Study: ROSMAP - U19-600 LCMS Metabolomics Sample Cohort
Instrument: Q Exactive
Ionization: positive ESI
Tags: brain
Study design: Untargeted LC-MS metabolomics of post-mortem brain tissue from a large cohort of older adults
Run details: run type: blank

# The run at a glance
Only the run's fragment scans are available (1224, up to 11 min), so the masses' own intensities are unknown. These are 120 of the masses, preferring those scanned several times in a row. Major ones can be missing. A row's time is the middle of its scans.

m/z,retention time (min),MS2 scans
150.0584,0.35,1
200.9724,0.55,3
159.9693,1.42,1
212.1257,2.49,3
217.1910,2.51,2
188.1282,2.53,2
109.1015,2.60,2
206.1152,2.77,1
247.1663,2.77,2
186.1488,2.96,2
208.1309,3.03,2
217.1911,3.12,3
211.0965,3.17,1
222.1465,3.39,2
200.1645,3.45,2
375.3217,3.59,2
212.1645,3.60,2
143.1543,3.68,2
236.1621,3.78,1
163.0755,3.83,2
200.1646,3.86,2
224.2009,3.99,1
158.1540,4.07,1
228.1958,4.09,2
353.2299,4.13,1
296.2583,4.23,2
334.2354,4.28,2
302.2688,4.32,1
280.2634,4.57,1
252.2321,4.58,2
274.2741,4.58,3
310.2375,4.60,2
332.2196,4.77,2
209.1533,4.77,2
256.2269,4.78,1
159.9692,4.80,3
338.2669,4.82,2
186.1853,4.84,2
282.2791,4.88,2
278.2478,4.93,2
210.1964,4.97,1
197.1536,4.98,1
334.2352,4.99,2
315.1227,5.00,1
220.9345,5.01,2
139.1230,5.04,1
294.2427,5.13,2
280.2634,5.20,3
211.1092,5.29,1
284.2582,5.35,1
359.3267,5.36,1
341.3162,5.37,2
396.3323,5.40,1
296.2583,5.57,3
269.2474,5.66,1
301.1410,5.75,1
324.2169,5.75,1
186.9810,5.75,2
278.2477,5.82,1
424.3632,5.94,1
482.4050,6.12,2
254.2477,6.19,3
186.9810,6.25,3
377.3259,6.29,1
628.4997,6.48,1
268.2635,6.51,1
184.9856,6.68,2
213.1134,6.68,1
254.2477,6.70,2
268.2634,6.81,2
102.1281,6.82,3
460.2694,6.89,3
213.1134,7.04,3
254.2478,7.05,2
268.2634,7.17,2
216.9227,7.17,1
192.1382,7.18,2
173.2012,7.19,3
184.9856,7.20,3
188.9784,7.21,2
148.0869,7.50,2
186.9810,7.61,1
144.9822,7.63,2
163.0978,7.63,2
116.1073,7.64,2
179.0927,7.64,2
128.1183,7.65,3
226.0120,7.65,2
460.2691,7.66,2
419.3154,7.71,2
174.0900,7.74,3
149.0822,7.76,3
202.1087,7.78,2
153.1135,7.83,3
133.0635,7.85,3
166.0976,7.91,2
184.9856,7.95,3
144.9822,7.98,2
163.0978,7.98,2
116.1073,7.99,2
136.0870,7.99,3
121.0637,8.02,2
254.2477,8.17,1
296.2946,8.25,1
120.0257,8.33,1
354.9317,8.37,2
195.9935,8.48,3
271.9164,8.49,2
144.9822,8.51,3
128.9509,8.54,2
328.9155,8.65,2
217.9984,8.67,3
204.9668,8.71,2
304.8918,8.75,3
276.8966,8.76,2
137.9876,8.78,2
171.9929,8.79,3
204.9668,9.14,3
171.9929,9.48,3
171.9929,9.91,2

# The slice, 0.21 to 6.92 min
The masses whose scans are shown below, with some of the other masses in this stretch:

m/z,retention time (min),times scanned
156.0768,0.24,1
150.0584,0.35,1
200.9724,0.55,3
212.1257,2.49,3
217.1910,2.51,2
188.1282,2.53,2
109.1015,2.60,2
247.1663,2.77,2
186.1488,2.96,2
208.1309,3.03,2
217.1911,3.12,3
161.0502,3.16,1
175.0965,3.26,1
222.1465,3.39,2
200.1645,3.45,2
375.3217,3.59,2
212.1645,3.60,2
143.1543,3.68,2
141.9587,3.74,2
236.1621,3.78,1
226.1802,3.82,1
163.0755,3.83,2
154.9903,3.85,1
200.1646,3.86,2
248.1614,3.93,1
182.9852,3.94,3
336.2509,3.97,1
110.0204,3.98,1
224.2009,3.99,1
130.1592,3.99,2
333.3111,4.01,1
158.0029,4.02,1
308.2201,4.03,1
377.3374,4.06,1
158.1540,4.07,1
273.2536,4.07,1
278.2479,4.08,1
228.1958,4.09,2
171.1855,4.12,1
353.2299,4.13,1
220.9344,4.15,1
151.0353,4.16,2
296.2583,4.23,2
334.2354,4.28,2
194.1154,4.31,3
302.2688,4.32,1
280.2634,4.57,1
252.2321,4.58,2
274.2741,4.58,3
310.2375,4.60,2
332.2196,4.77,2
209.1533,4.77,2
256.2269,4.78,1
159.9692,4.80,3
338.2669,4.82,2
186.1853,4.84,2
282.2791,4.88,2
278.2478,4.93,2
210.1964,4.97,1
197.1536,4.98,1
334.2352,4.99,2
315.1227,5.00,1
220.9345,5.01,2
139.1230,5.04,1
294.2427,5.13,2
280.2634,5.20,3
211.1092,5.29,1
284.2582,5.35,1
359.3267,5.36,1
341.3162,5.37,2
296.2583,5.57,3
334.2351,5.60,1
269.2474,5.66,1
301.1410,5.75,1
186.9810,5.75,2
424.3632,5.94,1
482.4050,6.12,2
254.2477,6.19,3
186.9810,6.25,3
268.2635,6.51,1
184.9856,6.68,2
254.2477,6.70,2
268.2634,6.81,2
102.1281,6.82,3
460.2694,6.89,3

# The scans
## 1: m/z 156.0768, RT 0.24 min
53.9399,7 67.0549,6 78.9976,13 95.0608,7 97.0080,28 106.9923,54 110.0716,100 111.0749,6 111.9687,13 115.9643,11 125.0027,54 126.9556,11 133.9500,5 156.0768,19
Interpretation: [M+H]+ of C6H9N3O2: histidine, NC(Cc1c[nH]cn1)C(=O)O. Some main peaks are unassigned, so the spectrum may be mixed.

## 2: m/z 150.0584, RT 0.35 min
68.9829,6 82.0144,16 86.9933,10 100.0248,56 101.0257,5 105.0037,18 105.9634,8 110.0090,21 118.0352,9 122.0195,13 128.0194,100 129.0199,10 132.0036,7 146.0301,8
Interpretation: Best ion formula, uncertain: C5H12NO2S+. Some main peaks are unassigned, so the spectrum may be mixed.

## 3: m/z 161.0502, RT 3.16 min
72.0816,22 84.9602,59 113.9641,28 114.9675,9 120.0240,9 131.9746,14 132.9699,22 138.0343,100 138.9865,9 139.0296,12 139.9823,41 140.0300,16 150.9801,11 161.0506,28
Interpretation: Not annotated.

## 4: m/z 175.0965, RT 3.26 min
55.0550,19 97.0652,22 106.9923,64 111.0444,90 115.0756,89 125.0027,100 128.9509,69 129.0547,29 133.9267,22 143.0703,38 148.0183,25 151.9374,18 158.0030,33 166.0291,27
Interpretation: Best ion formula, uncertain: C8H15O4+. The call may need more than this one scan. Some main peaks are unassigned, so the spectrum may be mixed.

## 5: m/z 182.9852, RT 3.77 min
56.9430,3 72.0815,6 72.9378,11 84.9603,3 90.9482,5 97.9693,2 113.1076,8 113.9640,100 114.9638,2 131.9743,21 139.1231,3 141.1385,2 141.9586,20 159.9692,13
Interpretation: Likely inorganic or metal-containing ion.

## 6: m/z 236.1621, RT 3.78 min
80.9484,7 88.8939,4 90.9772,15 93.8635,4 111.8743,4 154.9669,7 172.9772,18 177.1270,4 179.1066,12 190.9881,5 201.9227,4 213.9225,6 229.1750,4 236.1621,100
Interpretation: Likely inorganic or metal-containing ion. A better scan would help confirm this.

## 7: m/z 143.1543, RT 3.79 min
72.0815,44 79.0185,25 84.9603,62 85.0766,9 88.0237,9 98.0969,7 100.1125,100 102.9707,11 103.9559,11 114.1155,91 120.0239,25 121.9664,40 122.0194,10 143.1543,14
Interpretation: Ion C8H19N2+, likely [M+H]+ of C8H18N2; structure open.
Peak assignments:
143.1543 = C8H19N2+ (precursor)
100.1125 = C6H14N+ (loss of C2H5N)
98.0969 = C6H12N+ (loss of C2H7N)
85.0766 = C4H9N2+ (loss of C4H10)
72.0815 = C4H10N+ (loss of C4H9N)

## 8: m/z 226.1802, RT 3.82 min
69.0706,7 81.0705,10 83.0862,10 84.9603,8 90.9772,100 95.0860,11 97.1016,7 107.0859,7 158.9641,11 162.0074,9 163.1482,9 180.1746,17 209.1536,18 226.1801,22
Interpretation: Best ion formula, uncertain: C13H24NO2+. Some main peaks are unassigned, so the spectrum may be mixed.

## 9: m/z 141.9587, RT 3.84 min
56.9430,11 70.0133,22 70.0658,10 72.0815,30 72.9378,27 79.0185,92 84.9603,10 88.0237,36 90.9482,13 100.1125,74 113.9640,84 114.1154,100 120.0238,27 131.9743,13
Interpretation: Reads as iron adduct ion (FeC3H4NO2+). A better scan would help confirm this.

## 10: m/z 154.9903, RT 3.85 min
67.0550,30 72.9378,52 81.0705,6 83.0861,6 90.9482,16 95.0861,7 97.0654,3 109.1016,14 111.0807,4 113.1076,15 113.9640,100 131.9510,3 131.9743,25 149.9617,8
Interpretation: Reads as iron adduct ion (FeC4H7N2O+).

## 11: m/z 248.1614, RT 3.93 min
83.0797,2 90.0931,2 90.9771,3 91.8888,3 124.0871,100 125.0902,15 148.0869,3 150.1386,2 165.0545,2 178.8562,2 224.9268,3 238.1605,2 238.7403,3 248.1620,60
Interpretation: Best ion formula, uncertain: C13H23NNaO2+. Another ion of the same compound would help confirm this.

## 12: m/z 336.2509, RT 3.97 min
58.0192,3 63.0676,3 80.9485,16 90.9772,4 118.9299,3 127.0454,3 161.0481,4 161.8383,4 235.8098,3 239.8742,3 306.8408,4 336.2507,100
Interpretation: Ion formula C18H35NNaO3+; adduct and structure open. Another ion of the same compound would help confirm this.

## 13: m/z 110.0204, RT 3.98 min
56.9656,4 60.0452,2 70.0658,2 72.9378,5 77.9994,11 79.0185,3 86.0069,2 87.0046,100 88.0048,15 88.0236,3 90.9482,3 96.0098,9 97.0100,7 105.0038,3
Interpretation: Likely inorganic or metal-containing ion. A better scan would help confirm this.

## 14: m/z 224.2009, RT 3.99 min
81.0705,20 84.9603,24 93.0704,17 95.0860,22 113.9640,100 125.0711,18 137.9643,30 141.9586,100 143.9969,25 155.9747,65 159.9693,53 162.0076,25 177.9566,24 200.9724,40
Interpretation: Ion formula C14H26NO+; adduct and structure open. Some main peaks are unassigned, so the spectrum may be mixed.

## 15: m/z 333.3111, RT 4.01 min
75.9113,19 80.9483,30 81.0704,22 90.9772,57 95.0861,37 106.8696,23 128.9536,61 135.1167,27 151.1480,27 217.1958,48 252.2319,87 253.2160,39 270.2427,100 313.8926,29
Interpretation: Low-mass fragments fit 95.0861 C7H11+, 81.0704 C6H9+.

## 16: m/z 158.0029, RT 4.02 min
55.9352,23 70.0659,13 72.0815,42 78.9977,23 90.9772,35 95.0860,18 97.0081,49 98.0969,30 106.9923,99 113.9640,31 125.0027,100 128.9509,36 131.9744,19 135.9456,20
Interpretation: Unassigned.

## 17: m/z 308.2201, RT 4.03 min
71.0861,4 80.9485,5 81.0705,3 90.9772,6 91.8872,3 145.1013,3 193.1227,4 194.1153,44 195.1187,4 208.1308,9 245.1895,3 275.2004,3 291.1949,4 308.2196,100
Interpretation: Best ion formula, uncertain: C16H31NNaO3+. A better scan would help confirm this.
Ranked candidates for C16H31NO3 [M+Na]+:
Gly-C14:0, CCCCCCCCCCCCCC(=O)NCC(=O)O, p=0.11
not listed, p=0.89
Peak assignments:
308.2196 = C16H31NNaO3+ (precursor)
208.1308 = C10H19NNaO2+
194.1153 = C9H17NNaO2+
145.1013 = C11H13+
81.0705 = C6H9+
71.0861 = C5H11+

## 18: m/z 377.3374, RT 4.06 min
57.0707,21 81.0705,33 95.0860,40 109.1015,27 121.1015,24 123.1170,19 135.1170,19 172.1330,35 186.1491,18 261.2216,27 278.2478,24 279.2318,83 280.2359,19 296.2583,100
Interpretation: Low-mass fragments fit 135.1170 C10H15+, 123.1170 C9H15+, 121.1015 C9H13+, 109.1015 C8H13+, 95.0860 C7H11+, 81.0705 C6H9+.

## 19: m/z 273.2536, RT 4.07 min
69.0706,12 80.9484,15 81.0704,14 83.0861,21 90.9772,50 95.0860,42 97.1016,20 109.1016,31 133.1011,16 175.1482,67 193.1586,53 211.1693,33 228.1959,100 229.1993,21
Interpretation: Losses from the precursor: C2H7N to 228.1959. Low-mass fragments fit 97.1016 C7H13+, 83.0861 C6H11+.

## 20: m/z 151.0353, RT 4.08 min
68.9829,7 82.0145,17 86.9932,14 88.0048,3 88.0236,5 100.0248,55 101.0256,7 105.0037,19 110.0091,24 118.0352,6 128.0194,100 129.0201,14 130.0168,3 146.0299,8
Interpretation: Reads as magnesium adduct ion (MgC5H7N2O2+).

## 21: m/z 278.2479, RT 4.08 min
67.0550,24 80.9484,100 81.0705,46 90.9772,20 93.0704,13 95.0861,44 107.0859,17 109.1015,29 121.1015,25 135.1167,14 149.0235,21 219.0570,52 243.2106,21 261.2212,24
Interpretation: Best ion formula, uncertain: C18H32NO+.
Peak assignments:
261.2212 = C18H29O+ (loss of NH3)
243.2106 = C18H27+ (loss of H2O + NH3)
135.1167 = C10H15+
121.1015 = C9H13+
109.1015 = C8H13+
107.0859 = C8H11+
95.0861 = C7H11+
93.0704 = C7H9+
81.0705 = C6H9+
67.0550 = C5H7+

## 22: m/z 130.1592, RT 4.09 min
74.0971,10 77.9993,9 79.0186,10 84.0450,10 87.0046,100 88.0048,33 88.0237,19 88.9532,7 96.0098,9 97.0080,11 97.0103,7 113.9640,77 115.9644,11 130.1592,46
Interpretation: Ion formula C8H20N+; adduct and structure open. A better scan would help confirm this. Some main peaks are unassigned, so the spectrum may be mixed.

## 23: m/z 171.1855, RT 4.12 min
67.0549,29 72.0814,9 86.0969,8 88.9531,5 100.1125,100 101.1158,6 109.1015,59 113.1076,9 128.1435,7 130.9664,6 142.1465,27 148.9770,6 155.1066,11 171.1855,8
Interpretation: Ion C10H23N2+, likely [M+H]+ of C10H22N2; structure open.
Peak assignments:
171.1855 = C10H23N2+ (precursor)
128.1435 = C8H18N+ (loss of C2H5N)
113.1076 = C6H13N2+ (loss of C4H10)
100.1125 = C6H14N+ (loss of C4H9N)
86.0969 = C5H12N+ (loss of C5H11N)
72.0814 = C4H10N+ (loss of C6H13N)
67.0549 = C5H7+

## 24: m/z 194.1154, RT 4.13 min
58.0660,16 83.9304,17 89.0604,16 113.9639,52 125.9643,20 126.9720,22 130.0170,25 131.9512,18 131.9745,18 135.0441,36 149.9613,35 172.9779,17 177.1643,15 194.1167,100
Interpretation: Likely inorganic or metal-containing ion. A better scan would help confirm this.

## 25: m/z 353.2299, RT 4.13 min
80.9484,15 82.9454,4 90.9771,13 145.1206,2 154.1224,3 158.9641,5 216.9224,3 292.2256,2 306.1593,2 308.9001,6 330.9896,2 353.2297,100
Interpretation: Ion formula C18H34NaO5+; adduct and structure open. Another ion of the same compound would help confirm this.

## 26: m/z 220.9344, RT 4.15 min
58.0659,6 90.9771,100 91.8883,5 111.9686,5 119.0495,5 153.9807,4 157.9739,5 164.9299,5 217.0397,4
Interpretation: Likely inorganic or metal-containing ion.

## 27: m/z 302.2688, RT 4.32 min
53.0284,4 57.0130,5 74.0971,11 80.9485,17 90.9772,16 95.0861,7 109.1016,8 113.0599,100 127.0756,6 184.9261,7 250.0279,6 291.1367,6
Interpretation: Ion C17H36NO3+, likely [M+NH4]+ of C17H32O3; structure open. A better scan would help confirm this.
Peak assignments:
127.0756 = C7H11O2+
113.0599 = C6H9O2+
109.1016 = C8H13+
95.0861 = C7H11+

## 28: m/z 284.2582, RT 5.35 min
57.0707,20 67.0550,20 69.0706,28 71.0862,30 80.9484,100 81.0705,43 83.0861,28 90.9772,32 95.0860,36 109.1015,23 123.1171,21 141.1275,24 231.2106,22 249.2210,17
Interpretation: Ion formula C17H34NO2+; adduct and structure open.
Peak assignments:
249.2210 = C17H29O+ (loss of H2O + NH3)
231.2106 = C17H27+ (loss of 2 H2O + NH3)
141.1275 = C9H17O+
123.1171 = C9H15+
109.1015 = C8H13+
95.0860 = C7H11+
83.0861 = C6H11+
81.0705 = C6H9+
71.0862 = C5H11+
69.0706 = C5H9+
67.0550 = C5H7+
57.0707 = C4H9+

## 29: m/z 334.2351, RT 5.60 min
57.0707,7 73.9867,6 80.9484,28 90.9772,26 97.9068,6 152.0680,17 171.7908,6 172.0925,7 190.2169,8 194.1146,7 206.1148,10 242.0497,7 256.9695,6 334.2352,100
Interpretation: Ion formula C18H33NNaO3+; adduct and structure open. Another ion of the same compound would help confirm this.

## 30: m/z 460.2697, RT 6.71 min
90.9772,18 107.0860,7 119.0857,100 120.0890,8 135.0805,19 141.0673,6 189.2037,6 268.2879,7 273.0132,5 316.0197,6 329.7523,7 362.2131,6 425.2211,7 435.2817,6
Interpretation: Formula candidates: C26H38NO6+, score 0.31. Low-mass fragments fit 135.0805 C9H11O+, 119.0857 C9H11+, 107.0860 C8H11+.

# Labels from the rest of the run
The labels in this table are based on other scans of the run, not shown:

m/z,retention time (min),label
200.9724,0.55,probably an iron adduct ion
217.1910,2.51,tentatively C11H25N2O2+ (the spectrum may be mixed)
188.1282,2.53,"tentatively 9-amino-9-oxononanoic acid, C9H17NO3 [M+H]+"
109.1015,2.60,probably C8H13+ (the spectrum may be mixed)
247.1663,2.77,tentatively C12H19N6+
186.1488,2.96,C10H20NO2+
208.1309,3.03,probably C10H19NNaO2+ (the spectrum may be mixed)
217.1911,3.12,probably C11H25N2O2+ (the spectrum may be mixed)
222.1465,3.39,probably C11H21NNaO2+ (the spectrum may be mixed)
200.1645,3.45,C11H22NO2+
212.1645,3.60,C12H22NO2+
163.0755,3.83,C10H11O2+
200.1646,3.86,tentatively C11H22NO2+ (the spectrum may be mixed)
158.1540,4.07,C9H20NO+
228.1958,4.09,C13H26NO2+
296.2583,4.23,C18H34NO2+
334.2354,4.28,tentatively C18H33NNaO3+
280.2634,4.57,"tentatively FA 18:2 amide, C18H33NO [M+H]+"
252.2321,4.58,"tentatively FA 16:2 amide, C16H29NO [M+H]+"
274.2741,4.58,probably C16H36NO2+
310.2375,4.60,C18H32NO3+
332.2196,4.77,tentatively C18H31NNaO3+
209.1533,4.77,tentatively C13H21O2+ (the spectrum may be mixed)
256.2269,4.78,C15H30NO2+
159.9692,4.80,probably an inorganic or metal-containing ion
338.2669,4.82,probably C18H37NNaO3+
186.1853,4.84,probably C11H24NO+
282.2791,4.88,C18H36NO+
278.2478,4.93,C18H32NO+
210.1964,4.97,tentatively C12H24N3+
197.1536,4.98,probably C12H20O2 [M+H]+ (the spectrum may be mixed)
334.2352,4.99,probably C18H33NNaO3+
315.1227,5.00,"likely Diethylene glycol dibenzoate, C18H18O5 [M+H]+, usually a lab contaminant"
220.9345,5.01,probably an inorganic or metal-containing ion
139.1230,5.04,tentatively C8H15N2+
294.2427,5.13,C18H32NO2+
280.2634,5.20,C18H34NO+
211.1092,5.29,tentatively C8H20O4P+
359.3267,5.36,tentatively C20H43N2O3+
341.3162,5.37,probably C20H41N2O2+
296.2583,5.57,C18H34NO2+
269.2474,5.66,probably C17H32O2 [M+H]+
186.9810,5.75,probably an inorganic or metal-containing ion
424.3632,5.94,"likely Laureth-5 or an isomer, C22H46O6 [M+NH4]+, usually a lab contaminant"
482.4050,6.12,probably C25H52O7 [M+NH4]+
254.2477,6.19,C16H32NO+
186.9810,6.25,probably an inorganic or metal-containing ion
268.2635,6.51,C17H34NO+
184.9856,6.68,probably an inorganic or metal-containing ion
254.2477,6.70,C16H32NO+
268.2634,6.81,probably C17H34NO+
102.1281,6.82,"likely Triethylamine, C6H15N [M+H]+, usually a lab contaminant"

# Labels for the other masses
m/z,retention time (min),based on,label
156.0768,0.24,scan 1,"likely histidine, C6H9N3O2 [M+H]+ (the spectrum may be mixed)"
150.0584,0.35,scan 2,tentatively C5H12NO2S+ (the spectrum may be mixed)
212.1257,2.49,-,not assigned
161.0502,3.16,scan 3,not assigned
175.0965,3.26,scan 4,tentatively C8H15O4+ (the spectrum may be mixed)
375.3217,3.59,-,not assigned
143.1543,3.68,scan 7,probably C8H18N2 [M+H]+
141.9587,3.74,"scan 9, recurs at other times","probably an iron adduct ion (perhaps background, or a peak's tail)"
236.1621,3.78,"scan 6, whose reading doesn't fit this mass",not assigned
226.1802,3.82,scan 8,tentatively C13H24NO2+ (the spectrum may be mixed)
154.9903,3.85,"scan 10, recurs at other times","probably an iron adduct ion (perhaps background, or a peak's tail)"
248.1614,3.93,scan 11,tentatively C13H23NNaO2+
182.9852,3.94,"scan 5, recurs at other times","probably an inorganic or metal-containing ion (perhaps background, or a peak's tail)"
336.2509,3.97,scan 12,probably C18H35NNaO3+
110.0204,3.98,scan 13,probably an inorganic or metal-containing ion
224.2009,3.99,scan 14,probably C14H26NO+ (the spectrum may be mixed)
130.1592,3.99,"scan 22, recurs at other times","probably C8H20N+ (the spectrum may be mixed) (perhaps background, or a peak's tail)"
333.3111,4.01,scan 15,not assigned
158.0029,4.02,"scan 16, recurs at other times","not assigned (perhaps background, or a peak's tail)"
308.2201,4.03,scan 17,tentatively C16H31NNaO3+
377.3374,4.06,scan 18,not assigned
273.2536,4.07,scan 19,not assigned
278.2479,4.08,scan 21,tentatively C18H32NO+
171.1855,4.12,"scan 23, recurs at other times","probably C10H22N2 [M+H]+ (perhaps background, or a peak's tail)"
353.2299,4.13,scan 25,probably C18H34NaO5+
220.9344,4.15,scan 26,probably an inorganic or metal-containing ion
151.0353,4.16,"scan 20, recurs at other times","probably a magnesium adduct ion (perhaps background, or a peak's tail)"
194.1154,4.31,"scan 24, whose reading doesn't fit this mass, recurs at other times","not assigned (perhaps background, or a peak's tail)"
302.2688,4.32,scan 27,probably C17H32O3 [M+NH4]+
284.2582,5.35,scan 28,C17H34NO2+
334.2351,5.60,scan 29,probably C18H33NNaO3+
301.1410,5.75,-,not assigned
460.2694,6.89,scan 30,not assigned